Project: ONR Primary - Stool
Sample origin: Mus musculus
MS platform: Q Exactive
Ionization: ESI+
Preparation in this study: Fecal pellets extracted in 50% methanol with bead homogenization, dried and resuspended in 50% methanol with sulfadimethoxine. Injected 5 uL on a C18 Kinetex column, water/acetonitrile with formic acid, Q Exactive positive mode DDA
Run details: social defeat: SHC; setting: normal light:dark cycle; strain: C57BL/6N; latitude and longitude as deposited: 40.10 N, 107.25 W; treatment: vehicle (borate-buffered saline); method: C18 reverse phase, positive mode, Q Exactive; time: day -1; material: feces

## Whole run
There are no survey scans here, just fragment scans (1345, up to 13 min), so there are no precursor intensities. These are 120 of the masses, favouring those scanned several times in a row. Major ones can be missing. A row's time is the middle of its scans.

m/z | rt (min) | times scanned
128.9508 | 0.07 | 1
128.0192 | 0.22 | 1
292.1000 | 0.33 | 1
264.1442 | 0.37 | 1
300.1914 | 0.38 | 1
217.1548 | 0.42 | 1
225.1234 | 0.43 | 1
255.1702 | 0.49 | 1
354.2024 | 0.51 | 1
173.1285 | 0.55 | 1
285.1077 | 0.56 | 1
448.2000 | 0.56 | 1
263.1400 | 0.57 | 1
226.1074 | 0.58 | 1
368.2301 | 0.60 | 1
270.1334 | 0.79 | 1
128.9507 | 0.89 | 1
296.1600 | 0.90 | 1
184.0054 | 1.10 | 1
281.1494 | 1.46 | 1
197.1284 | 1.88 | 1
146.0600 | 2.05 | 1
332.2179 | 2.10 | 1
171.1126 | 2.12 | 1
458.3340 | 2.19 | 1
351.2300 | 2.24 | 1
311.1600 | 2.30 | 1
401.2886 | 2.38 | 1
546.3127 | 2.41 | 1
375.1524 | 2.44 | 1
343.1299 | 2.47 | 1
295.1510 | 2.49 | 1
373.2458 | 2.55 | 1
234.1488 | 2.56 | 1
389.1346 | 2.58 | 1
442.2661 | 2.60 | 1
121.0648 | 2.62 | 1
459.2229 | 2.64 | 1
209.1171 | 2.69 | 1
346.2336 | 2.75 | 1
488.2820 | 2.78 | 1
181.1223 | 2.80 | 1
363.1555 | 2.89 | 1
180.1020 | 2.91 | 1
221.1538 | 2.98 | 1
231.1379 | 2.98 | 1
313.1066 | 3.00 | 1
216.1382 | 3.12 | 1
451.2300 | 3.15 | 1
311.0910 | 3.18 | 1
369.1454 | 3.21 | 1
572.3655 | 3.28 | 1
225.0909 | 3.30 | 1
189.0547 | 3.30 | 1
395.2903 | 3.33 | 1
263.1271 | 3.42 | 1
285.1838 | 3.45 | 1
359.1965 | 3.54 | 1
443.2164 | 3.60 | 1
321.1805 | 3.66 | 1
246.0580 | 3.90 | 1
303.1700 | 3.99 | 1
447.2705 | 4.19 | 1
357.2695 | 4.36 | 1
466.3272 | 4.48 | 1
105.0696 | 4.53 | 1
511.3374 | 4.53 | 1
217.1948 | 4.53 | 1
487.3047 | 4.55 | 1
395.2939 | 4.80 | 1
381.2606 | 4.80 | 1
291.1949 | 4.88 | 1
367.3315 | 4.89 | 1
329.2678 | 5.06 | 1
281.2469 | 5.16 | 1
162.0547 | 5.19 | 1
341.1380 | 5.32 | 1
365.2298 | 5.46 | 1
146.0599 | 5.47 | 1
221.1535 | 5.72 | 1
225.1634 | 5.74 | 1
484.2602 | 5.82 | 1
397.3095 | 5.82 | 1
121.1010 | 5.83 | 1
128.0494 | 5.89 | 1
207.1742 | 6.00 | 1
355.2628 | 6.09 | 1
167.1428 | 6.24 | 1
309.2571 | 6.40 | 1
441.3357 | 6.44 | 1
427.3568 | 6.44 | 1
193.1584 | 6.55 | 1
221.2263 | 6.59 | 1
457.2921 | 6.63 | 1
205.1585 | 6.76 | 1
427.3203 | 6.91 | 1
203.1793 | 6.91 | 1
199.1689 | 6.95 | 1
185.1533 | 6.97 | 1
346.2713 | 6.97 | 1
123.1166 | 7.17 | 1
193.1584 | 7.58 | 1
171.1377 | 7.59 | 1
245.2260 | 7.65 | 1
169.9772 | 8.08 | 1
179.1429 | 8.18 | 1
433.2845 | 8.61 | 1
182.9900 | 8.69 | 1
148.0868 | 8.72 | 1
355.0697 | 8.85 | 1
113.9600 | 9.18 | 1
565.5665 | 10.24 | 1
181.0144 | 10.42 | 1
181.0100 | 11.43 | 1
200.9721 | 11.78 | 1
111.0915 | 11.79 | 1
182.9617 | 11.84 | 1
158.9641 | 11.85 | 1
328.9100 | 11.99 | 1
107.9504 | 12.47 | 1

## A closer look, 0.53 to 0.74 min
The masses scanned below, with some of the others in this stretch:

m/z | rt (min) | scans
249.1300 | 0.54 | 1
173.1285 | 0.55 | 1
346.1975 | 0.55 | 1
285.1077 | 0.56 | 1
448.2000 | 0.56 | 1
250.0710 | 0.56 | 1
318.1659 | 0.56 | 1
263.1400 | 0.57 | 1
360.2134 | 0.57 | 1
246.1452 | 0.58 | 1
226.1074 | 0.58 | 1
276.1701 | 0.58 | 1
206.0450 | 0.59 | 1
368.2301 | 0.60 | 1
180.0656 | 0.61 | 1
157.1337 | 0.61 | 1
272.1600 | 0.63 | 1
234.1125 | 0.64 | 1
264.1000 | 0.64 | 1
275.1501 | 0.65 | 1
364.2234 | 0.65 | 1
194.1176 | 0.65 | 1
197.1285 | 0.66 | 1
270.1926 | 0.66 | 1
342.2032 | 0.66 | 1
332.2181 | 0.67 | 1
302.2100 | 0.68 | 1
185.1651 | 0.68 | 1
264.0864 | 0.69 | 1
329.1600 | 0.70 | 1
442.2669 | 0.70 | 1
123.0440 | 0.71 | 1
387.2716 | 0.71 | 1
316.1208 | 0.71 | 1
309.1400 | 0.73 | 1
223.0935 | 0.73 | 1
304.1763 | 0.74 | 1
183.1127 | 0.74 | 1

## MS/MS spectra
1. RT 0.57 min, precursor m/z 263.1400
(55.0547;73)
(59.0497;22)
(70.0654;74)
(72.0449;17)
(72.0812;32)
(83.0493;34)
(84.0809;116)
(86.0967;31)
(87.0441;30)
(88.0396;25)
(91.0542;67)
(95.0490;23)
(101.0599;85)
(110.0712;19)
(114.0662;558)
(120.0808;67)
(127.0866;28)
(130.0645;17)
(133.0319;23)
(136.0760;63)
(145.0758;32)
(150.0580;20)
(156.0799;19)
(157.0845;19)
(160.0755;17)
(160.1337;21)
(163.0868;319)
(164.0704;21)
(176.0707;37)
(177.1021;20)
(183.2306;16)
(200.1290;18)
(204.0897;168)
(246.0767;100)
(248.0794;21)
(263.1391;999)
Small ions: 145.0758 C9H9N2+, 136.0760 C8H10NO+, 127.0866 C6H11N2O+, 120.0808 C8H10N+, 114.0662 C4H8N3O+, 101.0599 C5H9O2+, 91.0542 C7H7+, 87.0441 C4H7O2+, 86.0967 C5H12N+, 84.0809 C5H10N+, 83.0493 C5H7O+, 72.0812 C4H10N+, 70.0654 C4H8N+, 55.0547 C4H7+. Commonly read as 84.0809 (lysine or pipecolate immonium), though other structures fit. Formula: undetermined. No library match.

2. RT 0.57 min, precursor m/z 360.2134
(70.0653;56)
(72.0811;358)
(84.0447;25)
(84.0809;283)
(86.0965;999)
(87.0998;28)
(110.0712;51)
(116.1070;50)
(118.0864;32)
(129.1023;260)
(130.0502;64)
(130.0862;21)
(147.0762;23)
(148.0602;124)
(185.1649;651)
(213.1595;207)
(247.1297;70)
Ion C16H30N3O6+, likely [M+H]+ of C16H29N3O6; structure open. Confidence 0.96. Likely class: Polypeptides.
Chance of each structure for C16H29N3O6 [M+H]+: 0.18 Leu-Val-Glu, CC(C)CC(N)C(=O)NC(C(=O)NC(CCC(=O)O)C(=O)O)C(C)C; 0.09 Ile-Val-Glu, CCC(C)C(N)C(=O)NC(C(=O)NC(CCC(=O)O)C(=O)O)C(C)C; 0.04 Val-Leu-Glu, CC(C)CC(NC(=O)C(N)C(C)C)C(=O)NC(CCC(=O)O)C(=O)O; 0.69 something else
Peaks: 70.0653: C4H8N+; 72.0811: C4H10N+; 84.0809: C5H10N+; 86.0965: C5H12N+; 110.0712: C5H8N3+; 116.1070: C6H14NO+; 129.1023: C6H13N2O+; 130.0502: C5H8NO3+; 148.0602: C5H10NO4+; 185.1649: C10H21N2O+; 213.1595: C11H21N2O2+; 247.1297: C10H19N2O5+

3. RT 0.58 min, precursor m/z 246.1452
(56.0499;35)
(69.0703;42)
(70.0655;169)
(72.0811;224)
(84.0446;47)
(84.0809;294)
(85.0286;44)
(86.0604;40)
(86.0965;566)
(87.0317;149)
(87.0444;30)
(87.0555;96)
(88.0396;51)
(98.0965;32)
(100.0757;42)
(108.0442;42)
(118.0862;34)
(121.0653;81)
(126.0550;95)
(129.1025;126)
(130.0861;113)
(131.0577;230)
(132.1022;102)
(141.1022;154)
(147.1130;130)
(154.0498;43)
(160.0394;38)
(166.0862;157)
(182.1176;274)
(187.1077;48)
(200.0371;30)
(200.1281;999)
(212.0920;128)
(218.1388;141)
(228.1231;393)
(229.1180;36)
Ion C10H20N3O4+, likely [M+H]+ of C10H19N3O4; structure open. Confidence 0.98.
Peaks: 69.0703: C5H9+; 70.0655: C4H8N+; 72.0811: C4H10N+; 84.0446: C4H6NO+; 84.0809: C5H10N+; 85.0286: C4H5O2+; 86.0604: C4H8NO+; 86.0965: C5H12N+; 87.0555: C3H7N2O+; 88.0396: C3H6NO2+; 100.0757: C5H10NO+; 108.0442: C6H6NO+; 121.0653: C8H9O+; 126.0550: C6H8NO2+; 129.1025: C6H13N2O+; 130.0861: C6H12NO2+; 132.1022: C6H14NO2+; 141.1022: C7H13N2O+; 147.1130: C6H15N2O2+; 154.0498: C7H8NO3+; 166.0862: C9H12NO2+; 187.1077: C8H15N2O3+

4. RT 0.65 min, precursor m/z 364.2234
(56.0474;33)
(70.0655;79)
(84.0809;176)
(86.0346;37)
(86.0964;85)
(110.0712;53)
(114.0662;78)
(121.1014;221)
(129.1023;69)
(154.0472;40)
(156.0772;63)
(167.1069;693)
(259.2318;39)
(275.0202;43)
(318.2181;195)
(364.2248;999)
Ion formula probably C19H30N3O4+. This scan alone may not settle the call. Confidence 0.78.
Peaks: 70.0655: C4H8N+; 84.0809: C5H10N+; 86.0964: C5H12N+; 110.0712: C5H8N3+; 114.0662: C4H8N3O+; 121.1014: C9H13+; 129.1023: C6H13N2O+; 156.0772: C6H10N3O2+; 167.1069: C10H15O2+; 318.2181: C18H28N3O2+; 364.2248: precursor

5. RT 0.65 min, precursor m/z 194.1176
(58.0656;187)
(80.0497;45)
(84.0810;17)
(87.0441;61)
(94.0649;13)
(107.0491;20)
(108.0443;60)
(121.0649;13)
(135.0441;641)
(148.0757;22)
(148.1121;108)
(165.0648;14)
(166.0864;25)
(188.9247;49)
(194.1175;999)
Tentatively (4-carboxyphenyl)methyl-trimethylazanium, C[N+](C)(C)Cc1ccc(C(=O)O)cc1 (C11H16NO2, [M]+). Confidence 0.54.
Chance of each structure for C11H16NO2 [M]+: 0.54 (4-carboxyphenyl)methyl-trimethylazanium, C[N+](C)(C)Cc1ccc(C(=O)O)cc1; 0.06 (3-carboxyphenyl)methyl-trimethylazanium, C[N+](C)(C)Cc1cccc(C(=O)O)c1; 0.40 something else
Peaks: 58.0656: C3H8N+; 80.0497: C5H6N+; 87.0441: C4H7O2+; 108.0443: C6H6NO+; 135.0441: C8H7O2+; 148.1121: C10H14N+; 194.1175: precursor

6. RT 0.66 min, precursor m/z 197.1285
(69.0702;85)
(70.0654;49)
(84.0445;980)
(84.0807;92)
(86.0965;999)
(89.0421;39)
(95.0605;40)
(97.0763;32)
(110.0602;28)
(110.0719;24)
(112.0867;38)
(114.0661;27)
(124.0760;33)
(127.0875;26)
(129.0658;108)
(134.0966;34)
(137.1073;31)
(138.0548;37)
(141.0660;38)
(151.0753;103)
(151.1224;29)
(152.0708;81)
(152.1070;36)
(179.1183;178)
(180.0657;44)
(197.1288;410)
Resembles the [M+H]+ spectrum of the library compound (C=CC=CC(=O)NCCCCCN, m/z 183.1492); the precursor differs by +O -H2. Ion C10H17N2O2+, neutral C10H16N2O2. Treat the relationship as a lead only.
Peaks: 84.0445: C4H6NO+; 84.0807: C5H10N+; 86.0965: C5H12N+; 95.0605: C5H7N2+; 110.0602: C6H8NO+; 124.0760: C7H10NO+; 127.0875: C6H11N2O+; 137.1073: C8H13N2+; 138.0548: C7H8NO2+; 141.0660: C6H9N2O2+; 152.0708: C8H10NO2+; 152.1070: C9H14NO+; 179.1183: C10H15N2O+; 197.1288: precursor

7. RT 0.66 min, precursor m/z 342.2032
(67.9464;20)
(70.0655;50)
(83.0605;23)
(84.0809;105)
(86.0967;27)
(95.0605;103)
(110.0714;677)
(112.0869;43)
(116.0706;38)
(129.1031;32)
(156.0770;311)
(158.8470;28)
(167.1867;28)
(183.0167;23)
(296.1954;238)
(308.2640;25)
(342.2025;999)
Ion C16H28N3O5+, likely [M+H]+ of C16H27N3O5; structure open. Confidence 0.88.
Chance of each structure for C16H27N3O5 [M+H]+: 0.16 O=C(CC(O)CCCCCCCO)NC(Cc1cnc[nH]1)C(=O)O (in silico); 0.84 something else
Peaks: 70.0655: C4H8N+; 84.0809: C5H10N+; 86.0967: C5H12N+; 95.0605: C5H7N2+; 110.0714: C5H8N3+; 112.0869: C5H10N3+; 116.0706: C5H10NO2+; 129.1031: C6H13N2O+; 156.0770: C6H10N3O2+; 342.2025: precursor

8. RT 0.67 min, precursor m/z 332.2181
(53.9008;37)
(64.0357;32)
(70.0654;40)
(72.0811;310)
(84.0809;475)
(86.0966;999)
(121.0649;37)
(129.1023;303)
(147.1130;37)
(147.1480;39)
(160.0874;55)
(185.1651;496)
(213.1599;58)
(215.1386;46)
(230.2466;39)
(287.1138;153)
Ion C15H30N3O5+, likely [M+H]+ of C15H29N3O5; structure open. Confidence 0.94.
Chance of each structure for C15H29N3O5 [M+H]+: 0.08 Leu-Val-Thr, CC(C)CC(N)C(=O)NC(C(=O)NC(C(=O)O)C(C)O)C(C)C; 0.03 Ile-Val-Thr, CCC(C)C(N)C(=O)NC(C(=O)NC(C(=O)O)C(C)O)C(C)C; 0.89 something else
Peaks: 72.0811: C4H10N+; 84.0809: C5H10N+; 86.0966: C5H12N+; 129.1023: C6H13N2O+; 160.0874: C9H10N3+; 185.1651: C10H21N2O+; 213.1599: C11H21N2O2+; 215.1386: C10H19N2O3+

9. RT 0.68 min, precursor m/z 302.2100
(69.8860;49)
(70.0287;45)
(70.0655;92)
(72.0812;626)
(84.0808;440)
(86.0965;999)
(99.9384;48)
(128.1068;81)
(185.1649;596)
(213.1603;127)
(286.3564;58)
Small ions: 128.1068 C7H14NO+, 86.0965 C5H12N+, 84.0808 C5H10N+, 72.0812 C4H10N+, 70.0655 C4H8N+. Commonly read as 86.0965 (leucine or isoleucine immonium), 84.0808 (lysine or pipecolate immonium), though other structures fit. Formula: undetermined. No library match.

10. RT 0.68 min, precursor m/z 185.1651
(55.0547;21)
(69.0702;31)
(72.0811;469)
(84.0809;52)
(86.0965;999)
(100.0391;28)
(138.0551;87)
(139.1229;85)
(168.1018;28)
The ion is C10H21N2O+. Confidence 1.00.
Peaks: 72.0811: C4H10N+; 84.0809: C5H10N+; 86.0965: C5H12N+; 139.1229: C8H15N2+

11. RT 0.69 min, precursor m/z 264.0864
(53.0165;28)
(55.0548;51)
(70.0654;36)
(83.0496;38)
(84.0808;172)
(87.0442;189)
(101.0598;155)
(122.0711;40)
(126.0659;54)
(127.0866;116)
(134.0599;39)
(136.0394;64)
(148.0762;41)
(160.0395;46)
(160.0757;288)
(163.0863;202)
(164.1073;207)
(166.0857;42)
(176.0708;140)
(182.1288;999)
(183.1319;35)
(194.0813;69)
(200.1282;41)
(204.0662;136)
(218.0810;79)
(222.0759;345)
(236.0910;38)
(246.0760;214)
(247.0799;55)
Losses from the precursor: H2O to 246.0760, C2H2O to 222.0759, C2H4O2 to 204.0662. Small ions: 164.1073 C10H14NO+, 127.0866 C6H11N2O+, 126.0659 C5H8N3O+, 101.0598 C5H9O2+, 87.0442 C4H7O2+, 84.0808 C5H10N+, 55.0548 C4H7+. Commonly read as 84.0808 (lysine or pipecolate immonium), though other structures fit. Formula: undetermined. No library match.

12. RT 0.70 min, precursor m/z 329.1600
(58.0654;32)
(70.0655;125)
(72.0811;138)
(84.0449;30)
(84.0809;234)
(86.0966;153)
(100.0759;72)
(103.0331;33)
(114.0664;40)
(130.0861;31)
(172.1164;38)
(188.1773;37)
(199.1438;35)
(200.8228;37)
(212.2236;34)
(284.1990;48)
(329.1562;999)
Formula candidates: C17H21N4O3+ 0.78. If right, neutral C17H20N4O3, [M+H]+. Assuming C17H21N4O3+: assigned ions: 130.0861 C6H12NO2+, 114.0664 C4H8N3O+, 100.0759 C5H10NO+, 86.0966 C5H12N+, 84.0809 C5H10N+, 84.0449 C4H6NO+, 72.0811 C4H10N+, 70.0655 C4H8N+, 58.0654 C3H8N+. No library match.

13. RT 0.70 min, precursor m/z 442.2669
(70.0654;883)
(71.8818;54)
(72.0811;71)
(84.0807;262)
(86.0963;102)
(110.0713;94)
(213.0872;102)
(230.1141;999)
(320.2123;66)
Small ions: 110.0713 C5H8N3+, 86.0963 C5H12N+, 84.0807 C5H10N+, 72.0811 C4H10N+, 70.0654 C4H8N+. Commonly read as 84.0807 (lysine or pipecolate immonium), 70.0654 (proline immonium), though other structures fit. Formula candidates: C23H37N3NaO4+ 0.12. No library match.

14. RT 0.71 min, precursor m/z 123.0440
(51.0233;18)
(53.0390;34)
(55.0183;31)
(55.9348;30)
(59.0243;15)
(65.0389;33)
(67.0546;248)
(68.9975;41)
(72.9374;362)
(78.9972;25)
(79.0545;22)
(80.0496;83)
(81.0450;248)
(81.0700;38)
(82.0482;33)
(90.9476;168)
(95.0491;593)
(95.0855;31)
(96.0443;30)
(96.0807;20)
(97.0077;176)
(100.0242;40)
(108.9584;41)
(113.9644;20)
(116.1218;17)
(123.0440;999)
Ion C7H7O2+, likely [M+H]+ of C7H6O2; structure open.

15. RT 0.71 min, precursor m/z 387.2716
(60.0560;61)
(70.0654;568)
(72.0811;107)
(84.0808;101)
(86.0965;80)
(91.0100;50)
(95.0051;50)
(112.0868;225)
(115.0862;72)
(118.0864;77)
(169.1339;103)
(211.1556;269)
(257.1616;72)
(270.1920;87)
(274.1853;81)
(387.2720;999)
Ion C17H35N6O4+, likely [M+H]+ of C17H34N6O4; structure open. Confidence 0.97. Likely class: Polypeptides.
Chance of each structure for C17H34N6O4 [M+H]+: 0.18 Arg-Val-Ile, CCC(C)C(NC(=O)C(NC(=O)C(N)CCCN=C(N)N)C(C)C)C(=O)O; 0.05 Arg-Val-Leu, CC(C)CC(NC(=O)C(NC(=O)C(N)CCCN=C(N)N)C(C)C)C(=O)O; 0.77 something else
Peaks: 70.0654: C4H8N+; 72.0811: C4H10N+; 84.0808: C5H10N+; 86.0965: C5H12N+; 112.0868: C5H10N3+; 115.0862: C5H11N2O+; 118.0864: C5H12NO2+; 169.1339: C9H17N2O+; 211.1556: C10H19N4O+; 257.1616: C11H21N4O3+; 270.1920: C12H24N5O2+; 387.2720: precursor

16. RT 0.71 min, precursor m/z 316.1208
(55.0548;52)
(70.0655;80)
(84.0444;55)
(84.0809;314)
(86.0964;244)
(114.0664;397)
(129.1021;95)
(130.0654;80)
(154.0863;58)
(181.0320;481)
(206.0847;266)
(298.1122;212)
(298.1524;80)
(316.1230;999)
Small ions: 154.0863 C8H12NO2+, 130.0654 C9H8N+, 114.0664 C4H8N3O+, 86.0964 C5H12N+, 84.0809 C5H10N+, 84.0444 C4H6NO+, 70.0655 C4H8N+, 55.0548 C4H7+. Commonly read as 130.0654 (indole methylene), 86.0964 (leucine or isoleucine immonium), 84.0809 (lysine or pipecolate immonium), though other structures fit. Formula: undetermined. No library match.

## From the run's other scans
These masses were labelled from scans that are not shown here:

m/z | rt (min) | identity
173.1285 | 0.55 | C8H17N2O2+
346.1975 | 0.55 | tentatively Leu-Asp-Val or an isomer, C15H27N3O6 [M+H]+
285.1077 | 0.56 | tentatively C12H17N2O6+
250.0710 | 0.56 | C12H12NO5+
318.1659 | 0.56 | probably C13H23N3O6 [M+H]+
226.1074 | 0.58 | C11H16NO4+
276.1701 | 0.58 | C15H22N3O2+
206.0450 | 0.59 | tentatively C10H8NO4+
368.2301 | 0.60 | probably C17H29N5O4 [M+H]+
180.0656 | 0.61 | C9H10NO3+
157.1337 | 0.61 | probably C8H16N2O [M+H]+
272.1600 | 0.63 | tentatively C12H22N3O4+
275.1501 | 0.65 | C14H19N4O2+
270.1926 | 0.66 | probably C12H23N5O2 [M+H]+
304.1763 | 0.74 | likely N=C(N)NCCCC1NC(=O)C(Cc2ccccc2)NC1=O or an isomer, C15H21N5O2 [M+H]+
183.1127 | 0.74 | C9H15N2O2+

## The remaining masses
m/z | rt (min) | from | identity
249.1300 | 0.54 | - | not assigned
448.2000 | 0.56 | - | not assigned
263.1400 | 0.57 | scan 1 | not assigned
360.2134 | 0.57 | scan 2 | probably C16H29N3O6 [M+H]+
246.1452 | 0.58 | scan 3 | probably C10H19N3O4 [M+H]+
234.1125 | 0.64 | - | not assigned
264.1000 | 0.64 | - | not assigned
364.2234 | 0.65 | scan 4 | tentatively C19H30N3O4+
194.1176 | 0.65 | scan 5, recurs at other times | tentatively (4-carboxyphenyl)methyl-trimethylazanium, C11H16NO2 [M]+, usually a lab contaminant (perhaps background, or a peak's tail)
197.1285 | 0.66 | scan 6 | probably C10H16N2O2 [M+H]+
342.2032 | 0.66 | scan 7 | probably C16H27N3O5 [M+H]+
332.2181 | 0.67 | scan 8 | probably C15H29N3O5 [M+H]+
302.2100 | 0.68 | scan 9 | not assigned
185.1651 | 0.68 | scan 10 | C10H21N2O+
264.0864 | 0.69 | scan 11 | not assigned
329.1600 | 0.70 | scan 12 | not assigned
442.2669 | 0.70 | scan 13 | not assigned
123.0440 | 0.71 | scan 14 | probably C7H6O2 [M+H]+
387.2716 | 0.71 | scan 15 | probably C17H34N6O4 [M+H]+
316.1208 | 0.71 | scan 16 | not assigned
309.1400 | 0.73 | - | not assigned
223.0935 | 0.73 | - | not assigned